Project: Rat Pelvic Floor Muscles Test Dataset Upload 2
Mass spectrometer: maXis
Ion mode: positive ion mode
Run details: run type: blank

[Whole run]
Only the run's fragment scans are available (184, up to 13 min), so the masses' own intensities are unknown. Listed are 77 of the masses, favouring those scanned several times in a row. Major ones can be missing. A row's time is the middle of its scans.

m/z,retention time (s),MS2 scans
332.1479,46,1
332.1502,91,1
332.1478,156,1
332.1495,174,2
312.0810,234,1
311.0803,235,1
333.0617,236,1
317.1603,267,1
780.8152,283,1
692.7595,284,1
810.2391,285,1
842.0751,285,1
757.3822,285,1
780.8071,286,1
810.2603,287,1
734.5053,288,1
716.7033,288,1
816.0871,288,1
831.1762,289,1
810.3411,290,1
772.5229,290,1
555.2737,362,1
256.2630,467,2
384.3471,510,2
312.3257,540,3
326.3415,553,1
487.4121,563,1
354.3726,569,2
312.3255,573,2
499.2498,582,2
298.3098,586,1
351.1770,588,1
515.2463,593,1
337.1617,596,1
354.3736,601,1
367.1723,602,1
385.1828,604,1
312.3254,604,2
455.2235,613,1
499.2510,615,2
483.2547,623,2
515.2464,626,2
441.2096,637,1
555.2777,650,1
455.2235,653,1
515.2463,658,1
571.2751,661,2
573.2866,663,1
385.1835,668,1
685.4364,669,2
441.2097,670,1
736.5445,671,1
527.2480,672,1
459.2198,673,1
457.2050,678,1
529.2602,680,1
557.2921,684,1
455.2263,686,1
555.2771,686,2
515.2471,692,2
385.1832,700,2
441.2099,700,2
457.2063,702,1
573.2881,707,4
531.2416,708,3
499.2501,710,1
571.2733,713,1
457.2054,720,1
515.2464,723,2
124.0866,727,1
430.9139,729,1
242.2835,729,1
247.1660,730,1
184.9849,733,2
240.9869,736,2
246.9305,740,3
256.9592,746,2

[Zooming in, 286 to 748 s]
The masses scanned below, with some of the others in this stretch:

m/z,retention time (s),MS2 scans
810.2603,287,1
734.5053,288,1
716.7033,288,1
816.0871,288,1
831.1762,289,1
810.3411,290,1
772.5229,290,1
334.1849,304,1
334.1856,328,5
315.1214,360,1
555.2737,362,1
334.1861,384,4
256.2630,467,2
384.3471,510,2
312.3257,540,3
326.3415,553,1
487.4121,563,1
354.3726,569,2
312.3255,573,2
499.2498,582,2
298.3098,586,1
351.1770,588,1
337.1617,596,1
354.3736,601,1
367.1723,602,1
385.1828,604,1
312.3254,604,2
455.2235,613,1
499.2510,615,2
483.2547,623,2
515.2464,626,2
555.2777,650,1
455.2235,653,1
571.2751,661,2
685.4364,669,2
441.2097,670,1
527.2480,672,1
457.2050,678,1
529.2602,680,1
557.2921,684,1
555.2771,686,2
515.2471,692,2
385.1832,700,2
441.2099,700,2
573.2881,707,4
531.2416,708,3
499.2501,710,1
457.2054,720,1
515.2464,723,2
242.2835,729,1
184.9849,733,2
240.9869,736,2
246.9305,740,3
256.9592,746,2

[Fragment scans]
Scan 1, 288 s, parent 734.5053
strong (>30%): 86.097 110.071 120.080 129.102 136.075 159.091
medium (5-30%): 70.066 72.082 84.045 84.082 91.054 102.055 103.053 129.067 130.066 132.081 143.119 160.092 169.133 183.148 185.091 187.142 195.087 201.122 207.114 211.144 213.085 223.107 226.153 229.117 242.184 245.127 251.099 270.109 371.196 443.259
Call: By mass alone: 169.133 C9H17N2O+, 159.091 C10H11N2+, 132.081 C9H10N+, 129.102 C6H13N2O+, 120.080 C8H10N+, 110.071 C5H8N3+, 102.055 C4H8NO2+, 91.054 C7H7+. Often a marker: 159.091 (tryptophan immonium), 120.080 (phenylalanine immonium), 110.071 (histidine immonium); isomers are possible.

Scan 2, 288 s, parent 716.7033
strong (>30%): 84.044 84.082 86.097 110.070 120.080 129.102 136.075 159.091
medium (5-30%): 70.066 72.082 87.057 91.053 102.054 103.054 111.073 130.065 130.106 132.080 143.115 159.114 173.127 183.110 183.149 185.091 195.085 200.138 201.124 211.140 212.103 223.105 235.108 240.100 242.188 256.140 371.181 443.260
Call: By mass alone: 159.091 C10H11N2+, 136.075 C8H10NO+, 129.102 C6H13N2O+, 120.080 C8H10N+, 103.054 C8H7+, 102.054 C4H8NO2+, 84.044 C4H6NO+. Often a marker: 159.091 (tryptophan immonium), 136.075 (tyrosine immonium), 120.080 (phenylalanine immonium); isomers are possible.

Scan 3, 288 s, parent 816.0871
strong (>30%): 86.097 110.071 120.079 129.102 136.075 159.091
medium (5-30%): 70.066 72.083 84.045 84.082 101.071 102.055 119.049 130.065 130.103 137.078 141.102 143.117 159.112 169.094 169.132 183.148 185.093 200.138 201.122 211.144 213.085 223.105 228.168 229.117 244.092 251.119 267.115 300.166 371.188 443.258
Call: By mass alone: 141.102 C7H13N2O+, 136.075 C8H10NO+, 130.065 C9H8N+, 129.102 C6H13N2O+, 110.071 C5H8N3+, 102.055 C4H8NO2+, 101.071 C4H9N2O+. Often a marker: 136.075 (tyrosine immonium), 130.065 (indole methylene), 110.071 (histidine immonium); isomers are possible.

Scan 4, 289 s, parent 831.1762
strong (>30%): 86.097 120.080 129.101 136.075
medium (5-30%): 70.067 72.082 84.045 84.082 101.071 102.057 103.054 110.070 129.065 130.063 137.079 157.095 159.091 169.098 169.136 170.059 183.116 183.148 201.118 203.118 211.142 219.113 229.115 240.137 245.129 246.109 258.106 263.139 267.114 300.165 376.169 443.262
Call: By mass alone: 159.091 C10H11N2+, 136.075 C8H10NO+, 129.101 C6H13N2O+, 129.065 C5H9N2O2+, 103.054 C8H7+, 101.071 C4H9N2O+. Often a marker: 159.091 (tryptophan immonium), 136.075 (tyrosine immonium); isomers are possible.

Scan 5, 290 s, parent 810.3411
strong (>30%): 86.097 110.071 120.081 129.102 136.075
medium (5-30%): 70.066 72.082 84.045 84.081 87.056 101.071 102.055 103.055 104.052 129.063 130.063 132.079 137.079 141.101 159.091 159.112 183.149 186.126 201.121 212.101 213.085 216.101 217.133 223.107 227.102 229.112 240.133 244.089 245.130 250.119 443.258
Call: By mass alone: 159.091 C10H11N2+, 136.075 C8H10NO+, 129.102 C6H13N2O+, 120.081 C8H10N+, 110.071 C5H8N3+, 102.055 C4H8NO2+, 101.071 C4H9N2O+, 84.081 C5H10N+, 84.045 C4H6NO+. Often a marker: 159.091 (tryptophan immonium), 136.075 (tyrosine immonium), 120.081 (phenylalanine immonium); isomers are possible.

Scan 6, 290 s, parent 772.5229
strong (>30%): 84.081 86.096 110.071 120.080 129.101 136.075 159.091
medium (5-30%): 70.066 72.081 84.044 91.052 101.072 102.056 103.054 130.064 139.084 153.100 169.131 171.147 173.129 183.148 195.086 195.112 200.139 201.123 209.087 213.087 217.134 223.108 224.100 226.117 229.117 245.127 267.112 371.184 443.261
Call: By mass alone: 110.071 C5H8N3+, 86.096 C5H12N+, 84.044 C4H6NO+. Often a marker: 110.071 (histidine immonium), 86.096 (leucine or isoleucine immonium), 84.044 (glutamate or glutamine fragment); isomers are possible.

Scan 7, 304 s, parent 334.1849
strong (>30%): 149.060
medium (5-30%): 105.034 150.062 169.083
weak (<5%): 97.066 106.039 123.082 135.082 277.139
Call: Tentative composition C15H28NO7+. This spectrum alone may not be enough to confirm it. (p = 0.58).
Fragment ions: 149.060 = C9H9O2+; 105.034 = C7H5O+

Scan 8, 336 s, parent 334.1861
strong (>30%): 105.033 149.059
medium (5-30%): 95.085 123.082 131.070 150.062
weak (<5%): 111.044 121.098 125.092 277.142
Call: By mass alone: 131.070 C6H11O3+.

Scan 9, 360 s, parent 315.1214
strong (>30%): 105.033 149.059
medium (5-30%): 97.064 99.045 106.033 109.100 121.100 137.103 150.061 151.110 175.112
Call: Likely Diethylene glycol dibenzoate, O=C(OCCOCCOC(=O)c1ccccc1)c1ccccc1 or a close isomer (C18H18O5, [M+H]+). (p = 0.86).
Fragment ions: 175.112 = C12H15O+; 149.059 = C9H9O2+; 121.100 = C9H13+; 105.033 = C7H5O+; 97.064 = C6H9O+
Chance of each structure for C18H18O5 [M+H]+: Diethylene glycol dibenzoate, O=C(OCCOCCOC(=O)c1ccccc1)c1ccccc1: 0.41; none of these: 0.59

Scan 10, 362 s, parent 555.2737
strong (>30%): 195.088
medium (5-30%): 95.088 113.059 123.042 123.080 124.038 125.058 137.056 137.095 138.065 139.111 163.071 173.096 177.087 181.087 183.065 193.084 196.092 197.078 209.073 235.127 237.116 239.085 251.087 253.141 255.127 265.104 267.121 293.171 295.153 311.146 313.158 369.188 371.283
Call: By mass alone: 139.111 C9H15O+, 123.080 C8H11O+, 113.059 C6H9O2+.

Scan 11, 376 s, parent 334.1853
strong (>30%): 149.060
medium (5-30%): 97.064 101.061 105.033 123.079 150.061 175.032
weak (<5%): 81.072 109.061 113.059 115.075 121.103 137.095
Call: By mass alone: 97.064 C6H9O+. Tentative formulas, best first: C15H28NO7+ 0.23.

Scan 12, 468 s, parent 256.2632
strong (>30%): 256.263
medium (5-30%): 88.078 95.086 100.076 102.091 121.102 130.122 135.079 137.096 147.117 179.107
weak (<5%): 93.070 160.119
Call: Likely formula C16H33NO ([M+H]+, ion C16H34NO+). (p = 0.89). Likely class: Fatty Acyls. This scan alone may not settle the call.
Fragment ions: 256.263 = precursor; 130.122 = C7H16NO+; 121.102 = C9H13+; 102.091 = C5H12NO+; 100.076 = C5H10NO+; 95.086 = C7H11+; 93.070 = C7H9+
Chance of each structure for C16H33NO [M+H]+: Palmitamide, CCCCCCCCCCCCCCCC(N)=O: 0.30; none of these: 0.70

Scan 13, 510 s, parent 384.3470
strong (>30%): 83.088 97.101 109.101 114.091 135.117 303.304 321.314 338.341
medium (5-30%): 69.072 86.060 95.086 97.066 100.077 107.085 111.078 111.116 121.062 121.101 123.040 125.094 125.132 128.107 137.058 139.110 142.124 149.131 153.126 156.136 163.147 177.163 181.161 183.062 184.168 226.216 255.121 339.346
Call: Tentative composition C23H46NO3+. This scan alone may not settle the call. (p = 0.77).
Fragment ions: 338.341 = C22H44NO+; 321.314 = C22H41O+; 303.304 = C22H39+; 226.216 = C14H28NO+; 184.168 = C11H22NO+; 177.163 = C13H21+; 163.147 = C12H19+; 153.126 = C10H17O+; 135.117 = C10H15+; 128.107 = C7H14NO+; 125.132 = C9H17+; 121.101 = C9H13+; 114.091 = C6H12NO+; 111.116 = C8H15+; 109.101 = C8H13+; 107.085 = C8H11+; 97.101 = C7H13+; 95.086 = C7H11+; 86.060 = C4H8NO+

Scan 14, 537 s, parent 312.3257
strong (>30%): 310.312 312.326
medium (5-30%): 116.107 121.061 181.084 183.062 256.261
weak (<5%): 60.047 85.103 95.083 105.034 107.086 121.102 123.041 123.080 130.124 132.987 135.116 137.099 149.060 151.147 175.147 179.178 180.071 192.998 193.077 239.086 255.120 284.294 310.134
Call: Tentative composition C20H42NO+. This spectrum alone may not be enough to confirm it.

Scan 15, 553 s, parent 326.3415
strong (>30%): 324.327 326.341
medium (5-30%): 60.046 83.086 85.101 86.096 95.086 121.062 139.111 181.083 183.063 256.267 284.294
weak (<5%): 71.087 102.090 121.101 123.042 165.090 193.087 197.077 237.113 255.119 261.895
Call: Tentative composition C21H44NO+.

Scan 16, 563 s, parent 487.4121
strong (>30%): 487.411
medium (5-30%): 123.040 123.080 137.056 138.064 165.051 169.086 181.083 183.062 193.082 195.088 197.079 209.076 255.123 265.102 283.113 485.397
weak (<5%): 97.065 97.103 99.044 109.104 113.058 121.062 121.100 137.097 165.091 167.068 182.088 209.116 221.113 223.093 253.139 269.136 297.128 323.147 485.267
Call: Tentative composition C32H55O3+. This scan alone may not settle the call.

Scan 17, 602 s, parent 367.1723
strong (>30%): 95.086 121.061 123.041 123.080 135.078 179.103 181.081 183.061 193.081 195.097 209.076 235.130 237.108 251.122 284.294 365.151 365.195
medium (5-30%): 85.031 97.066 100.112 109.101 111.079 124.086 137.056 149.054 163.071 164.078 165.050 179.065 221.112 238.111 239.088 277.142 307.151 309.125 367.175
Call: Tentative composition C17H28NaO7+. This spectrum alone may not be enough to confirm it.

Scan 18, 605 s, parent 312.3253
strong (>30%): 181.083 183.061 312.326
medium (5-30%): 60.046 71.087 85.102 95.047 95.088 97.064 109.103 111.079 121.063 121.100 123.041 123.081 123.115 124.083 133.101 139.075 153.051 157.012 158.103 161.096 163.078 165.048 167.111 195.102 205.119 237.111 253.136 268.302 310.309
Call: Tentative composition C20H42NO+. This spectrum alone may not be enough to confirm it.

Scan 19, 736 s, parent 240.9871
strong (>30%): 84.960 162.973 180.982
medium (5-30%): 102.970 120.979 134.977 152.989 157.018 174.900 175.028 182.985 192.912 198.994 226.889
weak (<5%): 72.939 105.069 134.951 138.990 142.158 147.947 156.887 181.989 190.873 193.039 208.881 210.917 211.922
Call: Likely inorganic or metal-containing ion. (p = 0.80)

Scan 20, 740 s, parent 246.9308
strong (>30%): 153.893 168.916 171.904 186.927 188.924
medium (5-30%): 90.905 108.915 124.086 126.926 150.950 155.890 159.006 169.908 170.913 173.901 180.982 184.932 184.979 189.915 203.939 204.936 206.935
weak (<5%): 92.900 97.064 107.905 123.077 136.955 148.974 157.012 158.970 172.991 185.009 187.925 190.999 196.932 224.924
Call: Likely inorganic or metal-containing ion. (p = 0.80)

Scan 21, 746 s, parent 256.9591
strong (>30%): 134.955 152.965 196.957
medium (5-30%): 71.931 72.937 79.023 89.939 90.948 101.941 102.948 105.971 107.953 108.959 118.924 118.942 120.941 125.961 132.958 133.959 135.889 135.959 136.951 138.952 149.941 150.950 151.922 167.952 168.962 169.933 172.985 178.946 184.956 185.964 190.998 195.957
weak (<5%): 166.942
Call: Likely inorganic or metal-containing ion. (p = 0.80)

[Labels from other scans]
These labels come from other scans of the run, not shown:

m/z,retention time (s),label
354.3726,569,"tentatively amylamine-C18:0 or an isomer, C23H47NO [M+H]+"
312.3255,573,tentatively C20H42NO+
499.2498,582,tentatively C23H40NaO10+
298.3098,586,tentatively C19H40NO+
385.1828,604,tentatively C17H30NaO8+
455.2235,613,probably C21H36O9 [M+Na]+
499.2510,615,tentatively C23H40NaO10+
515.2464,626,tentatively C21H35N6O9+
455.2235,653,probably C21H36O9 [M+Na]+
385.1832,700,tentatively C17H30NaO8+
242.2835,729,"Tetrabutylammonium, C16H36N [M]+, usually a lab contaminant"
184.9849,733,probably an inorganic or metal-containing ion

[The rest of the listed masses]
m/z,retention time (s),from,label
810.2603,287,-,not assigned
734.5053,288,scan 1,not assigned
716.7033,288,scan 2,not assigned
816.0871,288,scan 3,not assigned
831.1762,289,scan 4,not assigned
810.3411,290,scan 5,not assigned
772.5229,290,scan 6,not assigned
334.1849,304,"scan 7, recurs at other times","tentatively C15H28NO7+ (perhaps background, or a peak's tail)"
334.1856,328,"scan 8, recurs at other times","not assigned (perhaps background, or a peak's tail)"
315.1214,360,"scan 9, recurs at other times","likely Diethylene glycol dibenzoate or an isomer, C18H18O5 [M+H]+, usually a lab contaminant (perhaps background, or a peak's tail)"
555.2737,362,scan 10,not assigned
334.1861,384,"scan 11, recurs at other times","not assigned (perhaps background, or a peak's tail)"
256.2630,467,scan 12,probably C16H33NO [M+H]+
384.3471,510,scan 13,tentatively C23H46NO3+
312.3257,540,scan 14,tentatively C20H42NO+
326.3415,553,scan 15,tentatively C21H44NO+
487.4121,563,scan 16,tentatively C32H55O3+
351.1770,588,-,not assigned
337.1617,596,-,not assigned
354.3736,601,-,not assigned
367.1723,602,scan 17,tentatively C17H28NaO7+
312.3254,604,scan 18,tentatively C20H42NO+
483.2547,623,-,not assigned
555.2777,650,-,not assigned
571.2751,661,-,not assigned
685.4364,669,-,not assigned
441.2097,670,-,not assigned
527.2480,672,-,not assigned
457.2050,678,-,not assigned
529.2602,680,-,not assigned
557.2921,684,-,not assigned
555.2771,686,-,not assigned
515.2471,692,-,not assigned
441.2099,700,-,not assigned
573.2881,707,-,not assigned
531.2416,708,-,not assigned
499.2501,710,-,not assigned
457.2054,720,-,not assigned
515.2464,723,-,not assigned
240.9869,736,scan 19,probably an inorganic or metal-containing ion
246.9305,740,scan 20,probably an inorganic or metal-containing ion
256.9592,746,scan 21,probably an inorganic or metal-containing ion